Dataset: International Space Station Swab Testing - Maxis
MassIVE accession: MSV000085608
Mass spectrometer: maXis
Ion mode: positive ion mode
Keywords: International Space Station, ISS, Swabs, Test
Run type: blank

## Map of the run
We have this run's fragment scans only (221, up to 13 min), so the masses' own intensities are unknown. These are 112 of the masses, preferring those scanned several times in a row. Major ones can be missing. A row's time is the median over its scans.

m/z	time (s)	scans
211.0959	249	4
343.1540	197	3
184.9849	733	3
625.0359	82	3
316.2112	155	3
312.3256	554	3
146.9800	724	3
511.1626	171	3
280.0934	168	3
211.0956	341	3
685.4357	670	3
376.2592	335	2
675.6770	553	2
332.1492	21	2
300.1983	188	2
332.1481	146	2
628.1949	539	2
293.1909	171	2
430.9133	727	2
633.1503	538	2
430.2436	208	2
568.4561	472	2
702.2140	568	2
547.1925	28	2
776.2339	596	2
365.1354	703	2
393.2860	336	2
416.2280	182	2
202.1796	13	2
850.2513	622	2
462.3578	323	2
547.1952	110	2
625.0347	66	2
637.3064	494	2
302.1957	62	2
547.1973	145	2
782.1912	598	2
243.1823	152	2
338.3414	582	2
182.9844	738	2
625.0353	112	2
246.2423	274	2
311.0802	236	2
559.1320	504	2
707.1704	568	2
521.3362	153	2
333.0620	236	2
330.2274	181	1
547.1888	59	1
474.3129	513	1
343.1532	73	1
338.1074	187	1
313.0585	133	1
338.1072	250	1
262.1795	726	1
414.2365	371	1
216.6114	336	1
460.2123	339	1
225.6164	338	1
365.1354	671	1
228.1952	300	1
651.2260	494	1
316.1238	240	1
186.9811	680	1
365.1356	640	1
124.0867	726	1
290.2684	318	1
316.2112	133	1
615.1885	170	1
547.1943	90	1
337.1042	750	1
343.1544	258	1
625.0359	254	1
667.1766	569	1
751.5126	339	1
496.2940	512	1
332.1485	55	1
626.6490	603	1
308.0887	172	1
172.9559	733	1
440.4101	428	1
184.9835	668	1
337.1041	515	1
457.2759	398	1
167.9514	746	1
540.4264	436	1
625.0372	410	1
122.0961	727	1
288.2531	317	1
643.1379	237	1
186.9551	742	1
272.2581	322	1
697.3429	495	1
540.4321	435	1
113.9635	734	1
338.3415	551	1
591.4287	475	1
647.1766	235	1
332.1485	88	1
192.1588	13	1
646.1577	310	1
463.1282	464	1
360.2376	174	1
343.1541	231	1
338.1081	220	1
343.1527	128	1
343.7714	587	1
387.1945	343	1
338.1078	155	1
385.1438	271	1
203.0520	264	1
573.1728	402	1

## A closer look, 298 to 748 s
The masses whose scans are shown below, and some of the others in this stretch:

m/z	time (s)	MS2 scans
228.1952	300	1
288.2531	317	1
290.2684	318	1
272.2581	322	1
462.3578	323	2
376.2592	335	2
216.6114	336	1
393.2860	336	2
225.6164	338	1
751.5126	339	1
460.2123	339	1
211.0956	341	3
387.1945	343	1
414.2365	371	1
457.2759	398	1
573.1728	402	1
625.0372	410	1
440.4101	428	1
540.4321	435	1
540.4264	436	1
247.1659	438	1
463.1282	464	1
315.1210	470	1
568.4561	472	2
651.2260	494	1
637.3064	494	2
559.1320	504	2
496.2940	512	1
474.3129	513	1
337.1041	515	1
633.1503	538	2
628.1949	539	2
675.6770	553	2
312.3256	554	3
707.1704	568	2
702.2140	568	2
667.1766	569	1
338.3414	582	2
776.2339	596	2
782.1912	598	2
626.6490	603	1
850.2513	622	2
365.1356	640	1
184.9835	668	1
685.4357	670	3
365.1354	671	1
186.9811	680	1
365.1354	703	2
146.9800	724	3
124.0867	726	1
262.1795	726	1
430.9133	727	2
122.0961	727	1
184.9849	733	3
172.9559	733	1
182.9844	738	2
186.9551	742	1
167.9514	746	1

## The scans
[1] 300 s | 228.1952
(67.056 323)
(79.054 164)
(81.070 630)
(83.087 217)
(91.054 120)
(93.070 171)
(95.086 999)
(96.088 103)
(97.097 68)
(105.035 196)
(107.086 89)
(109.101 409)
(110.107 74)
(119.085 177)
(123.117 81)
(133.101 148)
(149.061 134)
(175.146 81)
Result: C13H26NO2+; most likely C13H22O2 as [M+NH4]+. No structure assigned. A better scan would help confirm this.
Fragment ions:
133.101 C10H13+
123.117 C9H15+ (C4H11NO2 lost)
119.085 C9H11+
109.101 C8H13+ (C5H13NO2 lost)
107.086 C8H11+
95.086 C7H11+ (C6H15NO2 lost)
93.070 C7H9+
91.054 C7H7+
83.087 C6H11+ (C7H15NO2 lost)
81.070 C6H9+ (C7H17NO2 lost)
79.054 C6H7+
67.056 C5H7+ (C8H19NO2 lost)

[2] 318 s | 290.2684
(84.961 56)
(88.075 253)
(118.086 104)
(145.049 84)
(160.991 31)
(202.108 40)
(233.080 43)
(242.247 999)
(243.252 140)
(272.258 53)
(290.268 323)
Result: C16H36NO3+; most likely C16H35NO3 as [M+H]+. No structure assigned. Class: Organonitrogen compounds.
Fragment ions:
290.268 precursor
272.258 C16H34NO2+ (H2O lost)
242.247 C15H32NO+ (CH4O2 lost)
118.086 C5H12NO2+ (C11H24O lost)
88.075 C4H10NO+
Chance of each structure for C16H35NO3 [M+H]+:
0.46 N,N-bis(2-hydroxyethyl)dodecan-1-amine oxide, CCCCCCCCCCCC[N+]([O-])(CCO)CCO
0.54 other

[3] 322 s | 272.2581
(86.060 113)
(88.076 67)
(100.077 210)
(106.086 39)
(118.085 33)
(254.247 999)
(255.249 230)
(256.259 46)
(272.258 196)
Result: C16H34NO2+; most likely C16H33NO2 as [M+H]+. No structure assigned.
Fragment ions:
272.258 precursor
254.247 C16H32NO+ (H2O lost)
100.077 C5H10NO+ (C11H24O lost)
88.076 C4H10NO+ (C12H24O lost)
86.060 C4H8NO+ (C12H26O lost)
Chance of each structure for C16H33NO2 [M+H]+:
0.11 CCCCCCCCCCCCN1CCOC(O)C1 (in silico)
0.89 other

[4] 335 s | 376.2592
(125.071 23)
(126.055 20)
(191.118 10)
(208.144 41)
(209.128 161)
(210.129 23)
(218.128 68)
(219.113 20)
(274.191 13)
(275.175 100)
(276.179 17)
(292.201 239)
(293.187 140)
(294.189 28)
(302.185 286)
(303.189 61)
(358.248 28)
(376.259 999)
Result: [M+H]+ of C21H33N3O3, probably CC(C)(C)C(=O)Nc1cc(NC(=O)C(C)(C)C)cc(NC(=O)C(C)(C)C)c1. Class: Benzene and substituted derivatives.
Fragment ions:
376.259 precursor
358.248 C21H32N3O2+ (H2O lost)
302.185 C17H24N3O2+ (C4H10O lost)
293.187 C16H25N2O3+ (C5H9N lost)
292.201 C16H26N3O2+ (C5H8O lost)
275.175 C16H23N2O2+ (C5H11NO lost)
274.191 C16H24N3O+ (C5H10O2 lost)
219.113 C12H15N2O2+ (C9H19NO lost)
218.128 C12H16N3O+ (C9H18O2 lost)
209.128 C11H17N2O2+ (C10H17NO lost)
208.144 C11H18N3O+ (C10H16O2 lost)
126.055 C6H8NO2+
125.071 C6H9N2O+
Chance of each structure for C21H33N3O3 [M+H]+:
0.71 CC(C)(C)C(=O)Nc1cc(NC(=O)C(C)(C)C)cc(NC(=O)C(C)(C)C)c1
0.29 other

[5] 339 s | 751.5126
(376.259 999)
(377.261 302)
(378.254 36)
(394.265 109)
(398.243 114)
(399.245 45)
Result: Elutes with scan 4, and together they fit one molecule, C21H33N3O3, as [M+H]+ there and [2M+H]+ here. [2M+H]+ of C21H33N3O3; best candidate, uncertain: CC(C)(C)C(=O)Nc1cc(NC(=O)C(C)(C)C)cc(NC(=O)C(C)(C)C)c1. Another ion of the same compound would help confirm this.

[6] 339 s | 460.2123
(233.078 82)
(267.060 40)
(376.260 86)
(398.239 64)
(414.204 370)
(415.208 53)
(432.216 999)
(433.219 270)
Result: Losses from the precursor: CO to 432.216, CH2O2 to 414.204. Ranked ion formulas (unconfirmed): C20H34N3O7S+, score 0.14.

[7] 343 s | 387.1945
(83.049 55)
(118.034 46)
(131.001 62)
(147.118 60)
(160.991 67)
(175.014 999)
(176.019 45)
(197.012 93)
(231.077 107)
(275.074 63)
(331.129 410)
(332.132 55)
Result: Ion formula probably C19H32O6P+.
Fragment ions:
331.129 C15H24O6P+ (C4H8 lost)
231.077 C10H16O4P+ (C9H16O2 lost)
175.014 C6H8O4P+
147.118 C11H15+
83.049 C5H7O+
Chance of each structure for C19H31O6P [M+H]+:
0.18 CC(C)(C)c1ccc(OP2(=O)OCC(CO)(CO)CO2)c(C(C)(C)C)c1 (in silico)
0.82 other

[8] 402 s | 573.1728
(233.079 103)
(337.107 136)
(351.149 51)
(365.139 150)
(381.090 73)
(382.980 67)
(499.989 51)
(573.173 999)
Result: C30H30NaO10+; most likely C30H30O10 as [M+Na]+. No structure assigned. A better scan would help confirm this.
Fragment ions:
573.173 precursor
351.149 C18H23O7+
Chance of each structure for C30H30O10 [M+Na]+:
0.13 O=C(OCCOCCOC(=O)c1ccccc1C(=O)OCCOCCOC(=O)c1ccccc1)c1ccccc1 (in silico)
0.87 other

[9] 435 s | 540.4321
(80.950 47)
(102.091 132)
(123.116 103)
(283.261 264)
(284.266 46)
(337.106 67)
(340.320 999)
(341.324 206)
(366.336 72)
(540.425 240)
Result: C31H58NO6+; most likely C31H57NO6 as [M+H]+. No structure assigned. Class: Fatty Acyls.
Fragment ions:
540.425 precursor
366.336 C23H44NO2+ (C8H14O4 lost)
340.320 C21H42NO2+
283.261 C18H35O2+
123.116 C9H15+
102.091 C5H12NO+
Chance of each structure for C31H57NO6 [M+H]+:
0.23 CCCCCCCCCCCCCCCC(=O)OCCN1C(C)(C)CC(OC(=O)CCC(=O)O)CC1(C)C (in silico)
0.77 other

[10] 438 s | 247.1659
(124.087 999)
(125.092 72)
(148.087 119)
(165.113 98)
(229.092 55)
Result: Ion formula probably C12H19N6+.
Fragment ions:
165.113 C8H13N4+ (C4H6N2 lost)
148.087 C8H10N3+ (C4H9N3 lost)
124.087 C6H10N3+ (C6H9N3 lost)

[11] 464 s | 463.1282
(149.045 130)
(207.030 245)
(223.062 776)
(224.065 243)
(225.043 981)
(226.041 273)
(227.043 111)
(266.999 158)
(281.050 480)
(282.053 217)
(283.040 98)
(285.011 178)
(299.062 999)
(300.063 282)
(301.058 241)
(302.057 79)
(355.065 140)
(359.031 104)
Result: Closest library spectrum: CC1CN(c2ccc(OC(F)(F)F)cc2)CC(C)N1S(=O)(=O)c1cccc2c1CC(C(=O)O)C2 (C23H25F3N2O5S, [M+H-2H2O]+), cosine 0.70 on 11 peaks; too weak to name it.

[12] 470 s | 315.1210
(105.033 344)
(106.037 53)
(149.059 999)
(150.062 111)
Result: [M+H]+ of C18H18O5; best candidate, uncertain: Diethylene glycol dibenzoate, O=C(OCCOCCOC(=O)c1ccccc1)c1ccccc1. A better scan would help confirm this.
Fragment ions:
149.059 C9H9O2+ (C9H10O3 lost)
105.033 C7H5O+
Chance of each structure for C18H18O5 [M+H]+:
0.59 Diethylene glycol dibenzoate, O=C(OCCOCCOC(=O)c1ccccc1)c1ccccc1
0.41 other

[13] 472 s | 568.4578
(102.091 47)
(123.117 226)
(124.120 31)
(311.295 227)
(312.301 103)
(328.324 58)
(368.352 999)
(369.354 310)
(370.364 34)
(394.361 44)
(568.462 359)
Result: C33H62NO6+; most likely C33H61NO6 as [M+H]+. No structure assigned.
Fragment ions:
568.462 precursor
368.352 C23H46NO2+
328.324 C20H42NO2+
311.295 C20H39O2+
123.117 C9H15+
102.091 C5H12NO+
Chance of each structure for C33H61NO6 [M+H]+:
0.21 CCCCCCCCCCCCCCCCCC(=O)OCCN1C(C)(C)CC(OC(=O)CCC(=O)O)CC1(C)C (in silico)
0.79 other

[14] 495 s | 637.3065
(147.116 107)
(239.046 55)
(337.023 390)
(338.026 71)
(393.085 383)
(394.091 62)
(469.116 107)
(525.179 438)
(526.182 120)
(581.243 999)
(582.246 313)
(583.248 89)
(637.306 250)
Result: Ion formula probably C33H51O8P2+.
Fragment ions:
637.306 precursor
581.243 C29H43O8P2+ (C4H8 lost)
525.179 C25H35O8P2+ (C8H16 lost)
469.116 C21H27O8P2+ (C12H24 lost)
393.085 C15H23O8P2+
147.116 C11H15+

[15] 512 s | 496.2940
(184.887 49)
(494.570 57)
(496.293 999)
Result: Ion formula probably C28H44NNaO3P+. Another ion of the same compound would help confirm this.

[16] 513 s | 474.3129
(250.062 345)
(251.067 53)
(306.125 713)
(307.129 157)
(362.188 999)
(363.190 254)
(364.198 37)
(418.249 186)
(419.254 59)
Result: Ion formula probably C28H45NO3P+. Class: Benzene and substituted derivatives.
Fragment ions:
418.249 C24H37NO3P+ (C4H8 lost)
362.188 C20H29NO3P+ (C8H16 lost)
306.125 C16H21NO3P+ (C12H24 lost)
250.062 C12H13NO3P+
Chance of each structure for C28H44NO3P [M+H]+:
0.18 CC(C)(C)c1ccc(OP(N)(=O)Oc2ccc(C(C)(C)C)cc2C(C)(C)C)c(C(C)(C)C)c1 (in silico)
0.82 other

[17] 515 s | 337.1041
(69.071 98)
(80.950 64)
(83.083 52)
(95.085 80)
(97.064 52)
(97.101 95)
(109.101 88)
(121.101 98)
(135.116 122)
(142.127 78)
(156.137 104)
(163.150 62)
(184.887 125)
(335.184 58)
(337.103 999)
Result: Ion formula probably C18H18NaO5+. The call may need more than this one scan.

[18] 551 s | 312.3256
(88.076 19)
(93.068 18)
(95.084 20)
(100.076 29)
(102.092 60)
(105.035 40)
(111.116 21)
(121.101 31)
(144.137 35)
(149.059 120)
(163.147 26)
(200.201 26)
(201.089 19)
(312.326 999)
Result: C20H42NO+; most likely C20H41NO as [M+H]+. No structure assigned. Class: Fatty Acyls. A better scan would help confirm this.
Fragment ions:
312.326 precursor
200.201 C12H26NO+ (C8H16 lost)
163.147 C12H19+
144.137 C8H18NO+ (C12H24 lost)
121.101 C9H13+
111.116 C8H15+
102.092 C5H12NO+
100.076 C5H10NO+
95.084 C7H11+
88.076 C4H10NO+
Chance of each structure for C20H41NO [M+H]+:
0.12 Icosanamide, CCCCCCCCCCCCCCCCCCCC(N)=O
0.88 other

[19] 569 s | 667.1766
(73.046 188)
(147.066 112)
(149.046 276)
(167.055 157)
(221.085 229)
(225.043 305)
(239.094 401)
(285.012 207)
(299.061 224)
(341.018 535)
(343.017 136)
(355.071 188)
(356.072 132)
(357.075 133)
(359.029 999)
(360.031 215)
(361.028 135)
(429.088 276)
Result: Reads as siloxane background ion.

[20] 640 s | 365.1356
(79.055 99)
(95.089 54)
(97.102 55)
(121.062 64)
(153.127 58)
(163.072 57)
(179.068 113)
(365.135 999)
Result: Ion formula probably C20H22NaO5+.
Fragment ions:
365.135 precursor
179.068 C8H12NaO3+ (C12H10O2 lost)
163.072 C8H12NaO2+
121.062 C6H10NaO+
97.102 C7H13+
79.055 C6H7+
Chance of each structure for C20H22O5 [M+Na]+:
0.11 COc1ccc(CCC(=O)c2cc(CCC(=O)O)ccc2OC)cc1
0.89 other

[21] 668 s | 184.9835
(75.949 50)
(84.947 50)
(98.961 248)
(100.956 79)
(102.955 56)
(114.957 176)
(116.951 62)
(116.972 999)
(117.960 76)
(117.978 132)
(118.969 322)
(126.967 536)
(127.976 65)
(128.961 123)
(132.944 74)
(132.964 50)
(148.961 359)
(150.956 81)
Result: Reads as inorganic or metal-containing ion.

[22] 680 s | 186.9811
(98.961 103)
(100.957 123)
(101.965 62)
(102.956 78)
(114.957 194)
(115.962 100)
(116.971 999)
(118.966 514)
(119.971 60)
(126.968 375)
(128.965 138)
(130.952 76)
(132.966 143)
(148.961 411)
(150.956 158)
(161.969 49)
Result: Reads as inorganic or metal-containing ion.

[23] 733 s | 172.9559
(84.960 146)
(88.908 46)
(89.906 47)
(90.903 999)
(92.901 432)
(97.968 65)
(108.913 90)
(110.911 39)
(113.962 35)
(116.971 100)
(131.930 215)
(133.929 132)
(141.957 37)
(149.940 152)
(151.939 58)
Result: Reads as inorganic or metal-containing ion.

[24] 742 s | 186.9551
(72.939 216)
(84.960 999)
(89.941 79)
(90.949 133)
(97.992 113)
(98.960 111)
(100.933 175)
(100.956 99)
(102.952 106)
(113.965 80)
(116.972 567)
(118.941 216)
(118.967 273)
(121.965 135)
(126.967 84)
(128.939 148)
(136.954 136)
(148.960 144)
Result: Reads as inorganic or metal-containing ion.

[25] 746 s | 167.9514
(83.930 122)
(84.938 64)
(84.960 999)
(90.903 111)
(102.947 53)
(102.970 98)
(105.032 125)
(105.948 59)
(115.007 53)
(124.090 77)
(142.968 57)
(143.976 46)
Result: Reads as inorganic or metal-containing ion.

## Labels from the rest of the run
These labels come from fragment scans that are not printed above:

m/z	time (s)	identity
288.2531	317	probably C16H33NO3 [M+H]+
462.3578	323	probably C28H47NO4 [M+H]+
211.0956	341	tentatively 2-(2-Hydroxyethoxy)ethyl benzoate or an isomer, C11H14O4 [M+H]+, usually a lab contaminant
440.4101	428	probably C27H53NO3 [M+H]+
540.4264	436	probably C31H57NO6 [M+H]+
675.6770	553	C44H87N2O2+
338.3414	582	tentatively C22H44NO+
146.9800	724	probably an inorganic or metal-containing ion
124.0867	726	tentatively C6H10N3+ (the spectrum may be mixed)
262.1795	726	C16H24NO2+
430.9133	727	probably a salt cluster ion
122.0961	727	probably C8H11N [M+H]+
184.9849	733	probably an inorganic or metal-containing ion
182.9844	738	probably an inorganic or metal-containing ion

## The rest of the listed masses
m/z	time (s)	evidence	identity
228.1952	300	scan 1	probably C13H22O2 [M+NH4]+
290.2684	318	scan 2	probably C16H35NO3 [M+H]+
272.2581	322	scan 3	probably C16H33NO2 [M+H]+
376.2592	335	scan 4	likely CC(C)(C)C(=O)Nc1cc(NC(=O)C(C)(C)C)cc(NC(=O)C(C)(C)C)c1, C21H33N3O3 [M+H]+, usually a lab contaminant
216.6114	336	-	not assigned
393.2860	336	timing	probably [M+NH4]+ of the molecule that gives 376.2592 (C21H33N3O3), usually a lab contaminant
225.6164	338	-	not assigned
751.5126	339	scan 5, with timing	probably [2M+H]+ of the molecule that gives 376.2592 (C21H33N3O3), usually a lab contaminant
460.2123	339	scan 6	not assigned
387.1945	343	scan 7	tentatively C19H32O6P+
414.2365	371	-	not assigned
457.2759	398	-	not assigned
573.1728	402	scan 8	probably C30H30O10 [M+Na]+
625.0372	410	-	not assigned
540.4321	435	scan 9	probably C31H57NO6 [M+H]+
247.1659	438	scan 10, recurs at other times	tentatively C12H19N6+ (perhaps background, or a peak's tail)
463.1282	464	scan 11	not assigned
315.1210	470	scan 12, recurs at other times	tentatively Diethylene glycol dibenzoate, C18H18O5 [M+H]+, usually a lab contaminant (perhaps background, or a peak's tail)
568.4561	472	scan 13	probably C33H61NO6 [M+H]+
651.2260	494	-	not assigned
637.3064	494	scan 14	tentatively C33H51O8P2+
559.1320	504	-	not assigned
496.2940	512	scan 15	tentatively C28H44NNaO3P+
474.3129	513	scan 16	tentatively C28H45NO3P+
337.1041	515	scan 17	tentatively C18H18NaO5+
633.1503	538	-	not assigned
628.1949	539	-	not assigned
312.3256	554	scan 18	probably C20H41NO [M+H]+
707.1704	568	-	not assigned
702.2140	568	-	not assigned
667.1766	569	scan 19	probably a siloxane background ion
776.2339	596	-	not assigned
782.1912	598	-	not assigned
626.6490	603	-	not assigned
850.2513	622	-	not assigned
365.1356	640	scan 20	tentatively C20H22NaO5+
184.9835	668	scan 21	probably an inorganic or metal-containing ion
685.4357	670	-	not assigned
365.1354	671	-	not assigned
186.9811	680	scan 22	probably an inorganic or metal-containing ion
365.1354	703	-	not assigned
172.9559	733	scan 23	probably an inorganic or metal-containing ion
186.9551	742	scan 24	probably an inorganic or metal-containing ion
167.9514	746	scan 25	probably an inorganic or metal-containing ion

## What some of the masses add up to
- At 335 s, 3 masses probably come from one molecule, likely CC(C)(C)C(=O)Nc1cc(NC(=O)C(C)(C)C)cc(NC(=O)C(C)(C)C)c1 (C21H33N3O3), usually a lab contaminant: 376.2592 [M+H]+, 393.2860 [M+NH4]+ and 751.5126 [2M+H]+.